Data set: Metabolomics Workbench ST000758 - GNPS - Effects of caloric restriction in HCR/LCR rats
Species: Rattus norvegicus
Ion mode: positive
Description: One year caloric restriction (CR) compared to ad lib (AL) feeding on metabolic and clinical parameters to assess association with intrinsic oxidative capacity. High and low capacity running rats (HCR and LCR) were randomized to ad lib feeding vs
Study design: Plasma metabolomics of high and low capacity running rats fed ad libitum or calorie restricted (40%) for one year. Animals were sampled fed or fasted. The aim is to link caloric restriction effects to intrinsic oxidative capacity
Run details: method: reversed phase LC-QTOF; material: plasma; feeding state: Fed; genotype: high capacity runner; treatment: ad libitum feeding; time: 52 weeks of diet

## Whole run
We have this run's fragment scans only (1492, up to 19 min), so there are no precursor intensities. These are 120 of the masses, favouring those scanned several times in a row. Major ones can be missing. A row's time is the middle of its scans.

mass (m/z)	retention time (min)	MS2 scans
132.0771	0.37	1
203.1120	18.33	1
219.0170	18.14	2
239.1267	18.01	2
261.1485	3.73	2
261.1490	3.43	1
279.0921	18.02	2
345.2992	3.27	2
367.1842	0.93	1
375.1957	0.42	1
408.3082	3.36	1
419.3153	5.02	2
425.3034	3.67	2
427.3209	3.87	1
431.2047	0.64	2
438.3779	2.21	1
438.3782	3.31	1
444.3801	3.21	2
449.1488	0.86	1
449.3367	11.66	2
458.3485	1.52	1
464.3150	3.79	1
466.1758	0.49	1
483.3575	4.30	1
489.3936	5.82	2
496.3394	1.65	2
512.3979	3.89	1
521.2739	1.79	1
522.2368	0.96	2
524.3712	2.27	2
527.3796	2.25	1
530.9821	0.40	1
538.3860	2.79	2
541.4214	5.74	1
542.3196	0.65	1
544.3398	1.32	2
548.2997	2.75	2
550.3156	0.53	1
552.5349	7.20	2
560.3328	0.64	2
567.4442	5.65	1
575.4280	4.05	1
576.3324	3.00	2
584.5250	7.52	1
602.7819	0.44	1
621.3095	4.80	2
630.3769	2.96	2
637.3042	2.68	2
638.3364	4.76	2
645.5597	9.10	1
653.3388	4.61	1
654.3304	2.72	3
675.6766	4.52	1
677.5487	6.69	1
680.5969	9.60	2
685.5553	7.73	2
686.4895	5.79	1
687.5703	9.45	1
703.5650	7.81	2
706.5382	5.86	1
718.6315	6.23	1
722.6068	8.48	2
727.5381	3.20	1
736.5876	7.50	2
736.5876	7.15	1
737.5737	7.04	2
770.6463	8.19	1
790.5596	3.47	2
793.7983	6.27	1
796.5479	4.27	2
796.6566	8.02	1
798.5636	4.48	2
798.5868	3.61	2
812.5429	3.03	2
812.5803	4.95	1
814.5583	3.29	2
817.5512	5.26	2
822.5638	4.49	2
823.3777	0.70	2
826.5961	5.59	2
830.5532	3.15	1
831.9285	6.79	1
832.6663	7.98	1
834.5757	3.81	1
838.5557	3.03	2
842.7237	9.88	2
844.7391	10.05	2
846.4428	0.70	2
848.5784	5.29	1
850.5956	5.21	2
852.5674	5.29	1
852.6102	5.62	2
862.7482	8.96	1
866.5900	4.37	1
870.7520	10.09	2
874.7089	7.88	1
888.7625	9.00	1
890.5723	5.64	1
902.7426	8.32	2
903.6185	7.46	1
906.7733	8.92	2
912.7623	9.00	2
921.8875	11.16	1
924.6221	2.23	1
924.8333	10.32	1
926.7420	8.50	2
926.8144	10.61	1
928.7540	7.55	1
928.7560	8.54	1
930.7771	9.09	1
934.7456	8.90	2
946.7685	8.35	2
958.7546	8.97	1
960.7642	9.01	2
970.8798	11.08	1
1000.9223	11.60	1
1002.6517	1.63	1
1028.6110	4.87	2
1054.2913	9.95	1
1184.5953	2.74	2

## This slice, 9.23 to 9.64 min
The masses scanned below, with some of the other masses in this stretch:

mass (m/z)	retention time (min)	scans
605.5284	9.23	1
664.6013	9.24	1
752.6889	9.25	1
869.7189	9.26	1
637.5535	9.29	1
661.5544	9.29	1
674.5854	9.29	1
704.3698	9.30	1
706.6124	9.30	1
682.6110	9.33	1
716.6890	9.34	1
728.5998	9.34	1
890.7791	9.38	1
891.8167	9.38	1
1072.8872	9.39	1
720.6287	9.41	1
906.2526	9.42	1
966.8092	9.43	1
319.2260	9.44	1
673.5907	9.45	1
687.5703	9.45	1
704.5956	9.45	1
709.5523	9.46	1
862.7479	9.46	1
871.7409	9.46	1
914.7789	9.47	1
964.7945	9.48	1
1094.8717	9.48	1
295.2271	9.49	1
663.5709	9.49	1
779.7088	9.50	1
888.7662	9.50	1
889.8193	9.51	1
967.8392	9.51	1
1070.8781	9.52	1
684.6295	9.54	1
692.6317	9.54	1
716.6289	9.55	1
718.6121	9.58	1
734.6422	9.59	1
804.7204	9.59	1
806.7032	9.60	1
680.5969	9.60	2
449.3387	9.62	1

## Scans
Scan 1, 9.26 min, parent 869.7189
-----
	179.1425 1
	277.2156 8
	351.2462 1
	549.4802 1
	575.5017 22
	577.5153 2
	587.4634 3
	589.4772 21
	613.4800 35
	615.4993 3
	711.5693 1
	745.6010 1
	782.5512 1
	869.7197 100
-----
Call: Ion formula probably C55H97O7+.
Annotated peaks:
- 277.2156 C18H29O2+
- 575.5017 C37H67O4+
- 613.4800 C39H65O5+
- 615.4993 C39H67O5+
- 869.7197 C55H97O7+ precursor

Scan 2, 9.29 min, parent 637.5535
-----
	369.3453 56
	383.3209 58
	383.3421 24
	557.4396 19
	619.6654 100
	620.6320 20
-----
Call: Ion formula probably C43H73O3+. This ion alone may not settle the call.

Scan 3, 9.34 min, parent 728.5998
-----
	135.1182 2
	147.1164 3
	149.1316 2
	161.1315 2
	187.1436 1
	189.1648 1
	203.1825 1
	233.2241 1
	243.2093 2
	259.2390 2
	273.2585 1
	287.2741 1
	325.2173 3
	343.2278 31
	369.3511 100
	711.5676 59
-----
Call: Tentatively the lipid CE 22:7;O (C49H74O3, [M+NH4]+). Confidence 0.54.
Annotated peaks:
- 343.2278 C22H31O3+
- 369.3511 C27H45+
- 711.5676 C49H75O3+ (loss of NH3)

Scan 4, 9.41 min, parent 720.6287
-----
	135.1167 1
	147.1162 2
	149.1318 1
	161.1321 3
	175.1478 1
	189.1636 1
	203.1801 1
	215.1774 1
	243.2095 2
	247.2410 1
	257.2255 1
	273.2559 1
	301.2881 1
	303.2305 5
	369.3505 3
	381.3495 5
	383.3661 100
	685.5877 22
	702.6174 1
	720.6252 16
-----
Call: Likely formula C48H78O3 ([M+NH4]+, ion C48H82NO3+). Confidence 0.89. Likely class: Steroids and steroid derivatives.
Annotated peaks:
- 303.2305 C20H31O2+
- 381.3495 C28H45+
- 383.3661 C28H47+
- 720.6252 C48H82NO3+ precursor

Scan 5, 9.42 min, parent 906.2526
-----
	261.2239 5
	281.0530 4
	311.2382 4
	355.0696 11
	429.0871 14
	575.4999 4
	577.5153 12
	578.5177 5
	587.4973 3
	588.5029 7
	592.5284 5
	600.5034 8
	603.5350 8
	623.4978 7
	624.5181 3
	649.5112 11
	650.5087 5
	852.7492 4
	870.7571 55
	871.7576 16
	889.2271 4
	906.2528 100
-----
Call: Likely siloxane background ion. This scan alone may not settle the call. Confidence 0.89.

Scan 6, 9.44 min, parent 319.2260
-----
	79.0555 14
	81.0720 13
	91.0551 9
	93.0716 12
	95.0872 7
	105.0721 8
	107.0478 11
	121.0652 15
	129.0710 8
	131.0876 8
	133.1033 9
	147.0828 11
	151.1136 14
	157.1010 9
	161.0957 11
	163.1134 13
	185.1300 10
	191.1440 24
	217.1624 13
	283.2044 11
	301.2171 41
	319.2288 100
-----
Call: Composition C20H31O3+; not identified further.

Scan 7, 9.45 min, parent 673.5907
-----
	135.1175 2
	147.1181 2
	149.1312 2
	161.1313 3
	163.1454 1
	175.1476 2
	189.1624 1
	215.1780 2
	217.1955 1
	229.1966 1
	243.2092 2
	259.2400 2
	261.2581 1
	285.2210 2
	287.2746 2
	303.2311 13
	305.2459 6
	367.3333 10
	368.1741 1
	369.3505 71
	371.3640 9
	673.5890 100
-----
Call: Probably CE 20:4, C47H76O2, as [M+H]+. This scan alone may not settle the call. Confidence 0.85.
Annotated peaks:
- 303.2311 C20H31O2+
- 305.2459 C20H33O2+
- 369.3505 C27H45+
- 673.5890 C47H77O2+ precursor

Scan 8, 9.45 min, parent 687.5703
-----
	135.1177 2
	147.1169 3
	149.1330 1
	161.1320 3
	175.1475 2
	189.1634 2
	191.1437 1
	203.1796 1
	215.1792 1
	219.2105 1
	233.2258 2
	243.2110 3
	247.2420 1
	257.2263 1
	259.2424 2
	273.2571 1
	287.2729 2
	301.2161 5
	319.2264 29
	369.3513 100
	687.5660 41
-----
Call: Tentatively the lipid CE 20:5;O (C47H74O3, [M+H]+). This ion alone may not settle the call. Confidence 0.51.
Annotated peaks:
- 301.2161 C20H29O2+
- 319.2264 C20H31O3+
- 369.3513 C27H45+
- 687.5660 C47H75O3+ precursor

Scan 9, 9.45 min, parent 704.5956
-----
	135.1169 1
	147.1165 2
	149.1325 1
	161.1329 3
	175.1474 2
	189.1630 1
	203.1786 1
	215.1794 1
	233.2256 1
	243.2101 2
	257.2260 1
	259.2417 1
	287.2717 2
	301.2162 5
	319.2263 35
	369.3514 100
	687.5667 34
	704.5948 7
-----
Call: Comes out with scan 8, and together they fit one molecule, C47H74O3, as [M+H]+ there and [M+NH4]+ here. Probably CE 20:5;O, C47H74O3, as [M+NH4]+. Confidence 0.88.
Annotated peaks:
- 301.2162 C20H29O2+
- 319.2263 C20H31O3+
- 369.3514 C27H45+
- 704.5948 C47H78NO3+ precursor

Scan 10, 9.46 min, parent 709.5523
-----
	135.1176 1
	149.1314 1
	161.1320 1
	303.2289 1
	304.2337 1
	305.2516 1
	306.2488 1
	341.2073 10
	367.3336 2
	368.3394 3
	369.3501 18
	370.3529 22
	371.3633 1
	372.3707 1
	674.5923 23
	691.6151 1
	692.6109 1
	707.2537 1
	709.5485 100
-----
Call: Appears at about the same time as scan 9, and together they fit one molecule, C47H74O3, as [M+NH4]+ there and [M+Na]+ here. The ion is then C47H74NaO3+.

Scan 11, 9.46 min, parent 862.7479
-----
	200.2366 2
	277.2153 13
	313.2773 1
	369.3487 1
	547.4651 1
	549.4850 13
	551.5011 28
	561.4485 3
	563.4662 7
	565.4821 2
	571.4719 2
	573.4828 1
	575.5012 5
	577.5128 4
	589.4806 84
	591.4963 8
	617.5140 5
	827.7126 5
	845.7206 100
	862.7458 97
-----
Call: Likely formula C53H96O7 ([M+NH4]+, ion C53H100NO7+). Confidence 0.96. Likely class: Glycerolipids.
Annotated peaks:
- 277.2153 C18H29O2+
- 549.4850 C35H65O4+
- 551.5011 C35H67O4+
- 563.4662 C35H63O5+
- 575.5012 C37H67O4+
- 589.4806 C37H65O5+
- 591.4963 C37H67O5+
- 617.5140 C39H69O5+
- 827.7126 C53H95O6+ (loss of H2O + NH3)
- 845.7206 C53H97O7+ (loss of NH3)
- 862.7458 C53H100NO7+ precursor

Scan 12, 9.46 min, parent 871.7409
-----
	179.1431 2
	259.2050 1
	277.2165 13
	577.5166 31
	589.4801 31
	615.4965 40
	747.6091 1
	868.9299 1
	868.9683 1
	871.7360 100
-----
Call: Ion formula probably C55H99O7+.
Annotated peaks:
- 179.1431 C12H19O+
- 277.2165 C18H29O2+
- 577.5166 C37H69O4+
- 589.4801 C37H65O5+
- 615.4965 C39H67O5+
- 871.7360 C55H99O7+ precursor

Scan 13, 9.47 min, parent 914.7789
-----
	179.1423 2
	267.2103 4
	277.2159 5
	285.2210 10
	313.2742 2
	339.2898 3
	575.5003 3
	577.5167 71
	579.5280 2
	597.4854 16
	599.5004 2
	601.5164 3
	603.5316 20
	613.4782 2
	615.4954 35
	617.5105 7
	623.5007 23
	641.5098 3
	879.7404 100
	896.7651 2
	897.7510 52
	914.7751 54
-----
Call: Ion formula probably C57H104NO7+.
Annotated peaks:
- 277.2159 C18H29O2+
- 285.2210 C20H29O+
- 577.5167 C37H69O4+
- 597.4854 C39H65O4+
- 603.5316 C39H71O4+
- 615.4954 C39H67O5+
- 879.7404 C57H99O6+ (loss of H2O + NH3)
- 897.7510 C57H101O7+ (loss of NH3)
- 914.7751 C57H104NO7+ precursor

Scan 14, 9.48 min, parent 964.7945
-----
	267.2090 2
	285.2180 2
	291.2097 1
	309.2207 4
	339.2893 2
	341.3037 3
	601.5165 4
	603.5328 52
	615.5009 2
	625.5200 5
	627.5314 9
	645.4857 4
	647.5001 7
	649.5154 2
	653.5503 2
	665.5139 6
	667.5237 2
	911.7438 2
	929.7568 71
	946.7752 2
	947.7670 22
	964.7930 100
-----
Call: Ion formula probably C61H106NO7+.
Annotated peaks:
- 309.2207 C22H29O+
- 601.5165 C39H69O4+
- 603.5328 C39H71O4+
- 625.5200 C41H69O4+
- 627.5314 C41H71O4+
- 647.5001 C43H67O4+
- 665.5139 C43H69O5+
- 929.7568 C61H101O6+ (loss of H2O + NH3)
- 947.7670 C61H103O7+ (loss of NH3)
- 964.7930 C61H106NO7+ precursor

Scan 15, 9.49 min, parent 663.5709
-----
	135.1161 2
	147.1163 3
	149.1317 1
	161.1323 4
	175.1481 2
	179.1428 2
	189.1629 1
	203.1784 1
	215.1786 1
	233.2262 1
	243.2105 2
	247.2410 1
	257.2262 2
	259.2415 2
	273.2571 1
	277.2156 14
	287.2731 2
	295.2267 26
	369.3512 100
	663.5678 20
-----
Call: Likely formula C45H74O3 ([M+H]+, ion C45H75O3+). Confidence 1.00. Likely class: Steroids and steroid derivatives.
Annotated peaks:
- 277.2156 C18H29O2+
- 295.2267 C18H31O3+
- 369.3512 C27H45+
- 663.5678 C45H75O3+ precursor
Chance of each structure for C45H74O3 [M+H]+:
- CCCCCc1oc(CCCCCCC(=O)OC2CCC3(C)C(=CCC4C3CCC3(C)C(C(C)CCCC(C)C)CCC43)C2)c(C)c1C (0.14)
- not listed (0.86)

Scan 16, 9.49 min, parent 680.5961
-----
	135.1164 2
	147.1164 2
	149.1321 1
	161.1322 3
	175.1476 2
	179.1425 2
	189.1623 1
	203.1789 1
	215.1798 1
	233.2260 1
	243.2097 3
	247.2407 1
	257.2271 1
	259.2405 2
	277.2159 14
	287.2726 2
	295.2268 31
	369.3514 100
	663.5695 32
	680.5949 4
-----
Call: Likely formula C45H74O3 ([M+NH4]+, ion C45H78NO3+). Confidence 1.00. Likely class: Steroids and steroid derivatives.
Annotated peaks:
- 277.2159 C18H29O2+
- 295.2268 C18H31O3+
- 369.3514 C27H45+
- 663.5695 C45H75O3+ (loss of NH3)
- 680.5949 C45H78NO3+ precursor
Chance of each structure for C45H74O3 [M+NH4]+:
- CCCCCc1oc(CCCCCCC(=O)OC2CCC3(C)C(=CCC4C3CCC3(C)C(C(C)CCCC(C)C)CCC43)C2)c(C)c1C (0.14)
- CCCc1oc(CCCCCCCCC(=O)OC2CCC3(C)C(=CCC4C3CCC3(C)C(C(C)CCCC(C)C)CCC43)C2)c(C)c1C (0.10)
- not listed (0.76)

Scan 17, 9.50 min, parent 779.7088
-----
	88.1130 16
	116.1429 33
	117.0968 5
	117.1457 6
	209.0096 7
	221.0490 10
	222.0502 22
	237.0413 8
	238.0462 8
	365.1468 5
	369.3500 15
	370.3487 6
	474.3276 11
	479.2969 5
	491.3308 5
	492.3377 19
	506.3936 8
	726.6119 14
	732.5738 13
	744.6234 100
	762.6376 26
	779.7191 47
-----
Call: Small ions: 116.1429 C7H18N+, 88.1130 C5H14N+.

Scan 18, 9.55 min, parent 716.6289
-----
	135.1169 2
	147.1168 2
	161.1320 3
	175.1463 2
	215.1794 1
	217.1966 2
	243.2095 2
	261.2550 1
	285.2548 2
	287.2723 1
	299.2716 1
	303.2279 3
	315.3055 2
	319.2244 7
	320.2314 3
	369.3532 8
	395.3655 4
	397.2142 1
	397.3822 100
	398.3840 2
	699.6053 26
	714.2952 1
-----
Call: Precursor loses NH3 to 699.6053. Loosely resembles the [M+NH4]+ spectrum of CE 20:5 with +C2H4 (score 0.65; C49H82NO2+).

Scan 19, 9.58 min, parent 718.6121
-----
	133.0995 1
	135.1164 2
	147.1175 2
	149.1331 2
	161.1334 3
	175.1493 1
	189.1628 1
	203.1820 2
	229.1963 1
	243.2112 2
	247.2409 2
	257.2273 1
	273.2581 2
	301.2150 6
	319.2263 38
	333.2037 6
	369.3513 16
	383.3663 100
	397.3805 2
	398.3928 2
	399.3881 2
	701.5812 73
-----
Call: Likely formula C48H76O3 ([M+NH4]+, ion C48H80NO3+). Confidence 0.76.
Annotated peaks:
- 301.2150 C20H29O2+
- 319.2263 C20H31O3+
- 369.3513 C27H45+
- 383.3663 C28H47+
Chance of each structure for C48H76O3 [M+NH4]+:
- CCCCCC(=O)C=CC=CCC=CCC=CCCCC(=O)OC1CCC2(C)C(=CCC3C2CCC2(C)C(C(C)CCC(C)C(C)C)CCC32)C1 (in silico) (0.08)
- CCCCCC=CCC=CCC=CC=CC(=O)CCCC(=O)OC1CCC2(C)C(=CCC3C2CCC2(C)C(C(C)CCC(C)C(C)C)CCC32)C1 (in silico) (0.07)
- not listed (0.85)

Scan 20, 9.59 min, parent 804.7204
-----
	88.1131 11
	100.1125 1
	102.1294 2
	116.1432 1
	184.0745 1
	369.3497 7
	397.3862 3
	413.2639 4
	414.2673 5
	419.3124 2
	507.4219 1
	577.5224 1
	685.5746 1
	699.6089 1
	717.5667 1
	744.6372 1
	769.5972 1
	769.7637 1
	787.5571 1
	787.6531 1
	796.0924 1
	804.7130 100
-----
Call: Small ions: 116.1432 C7H18N+, 100.1125 C6H14N+, 88.1131 C5H14N+.

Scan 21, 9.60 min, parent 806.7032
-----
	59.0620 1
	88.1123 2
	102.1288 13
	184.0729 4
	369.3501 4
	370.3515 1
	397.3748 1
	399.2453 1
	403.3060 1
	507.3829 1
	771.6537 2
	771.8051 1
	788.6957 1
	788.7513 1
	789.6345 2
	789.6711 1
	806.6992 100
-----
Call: Small ions: 102.1288 C6H16N+, 88.1123 C5H14N+.

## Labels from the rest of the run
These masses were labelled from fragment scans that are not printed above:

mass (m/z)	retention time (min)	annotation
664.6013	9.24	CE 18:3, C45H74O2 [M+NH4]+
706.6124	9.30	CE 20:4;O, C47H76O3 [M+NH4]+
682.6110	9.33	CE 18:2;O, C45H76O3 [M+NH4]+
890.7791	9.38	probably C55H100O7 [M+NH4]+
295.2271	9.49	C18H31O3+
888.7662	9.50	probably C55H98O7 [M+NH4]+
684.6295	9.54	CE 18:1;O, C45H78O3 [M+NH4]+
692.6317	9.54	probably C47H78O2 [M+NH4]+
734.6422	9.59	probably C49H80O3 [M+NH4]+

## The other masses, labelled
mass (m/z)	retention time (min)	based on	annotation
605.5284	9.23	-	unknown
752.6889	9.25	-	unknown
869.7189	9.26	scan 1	tentatively C55H97O7+
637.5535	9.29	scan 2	tentatively C43H73O3+
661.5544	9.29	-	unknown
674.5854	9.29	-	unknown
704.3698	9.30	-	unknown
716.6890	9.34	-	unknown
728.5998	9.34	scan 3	tentatively CE 22:7;O, C49H74O3 [M+NH4]+
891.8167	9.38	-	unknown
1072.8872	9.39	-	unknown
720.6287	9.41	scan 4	probably C48H78O3 [M+NH4]+
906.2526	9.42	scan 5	probably a siloxane background ion
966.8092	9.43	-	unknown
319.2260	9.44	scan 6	probably C20H31O3+
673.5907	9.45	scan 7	likely CE 20:4, C47H76O2 [M+H]+
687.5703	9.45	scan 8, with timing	probably [M+H]+ of the molecule that gives 704.5956 (likely CE 20:5;O)
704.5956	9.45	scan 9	likely CE 20:5;O, C47H74O3 [M+NH4]+
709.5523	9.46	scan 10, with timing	probably [M+Na]+ of the molecule that gives 704.5956 (likely CE 20:5;O)
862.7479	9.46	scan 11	probably C53H96O7 [M+NH4]+
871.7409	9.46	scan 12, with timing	probably [M+H]+ of the molecule that gives 888.7662 (C55H98O7)
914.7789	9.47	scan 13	tentatively C57H104NO7+
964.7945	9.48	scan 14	tentatively C61H106NO7+
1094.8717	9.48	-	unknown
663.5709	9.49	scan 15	probably C45H74O3 [M+H]+
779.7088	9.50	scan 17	unknown
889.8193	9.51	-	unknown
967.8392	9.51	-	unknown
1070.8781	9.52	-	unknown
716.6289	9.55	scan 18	unknown
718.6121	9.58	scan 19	probably C48H76O3 [M+NH4]+
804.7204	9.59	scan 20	unknown
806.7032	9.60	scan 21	unknown
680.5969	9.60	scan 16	probably C45H74O3 [M+NH4]+
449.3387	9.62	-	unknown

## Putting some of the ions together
- At 9.45 min, 3 masses probably come from one molecule, likely CE 20:5;O (C47H74O3): 704.5956 [M+NH4]+, 687.5703 [M+H]+ and 709.5523 [M+Na]+.
- At 9.50 min, 2 masses probably come from one molecule, C55H98O7: 888.7662 [M+NH4]+ and 871.7409 [M+H]+.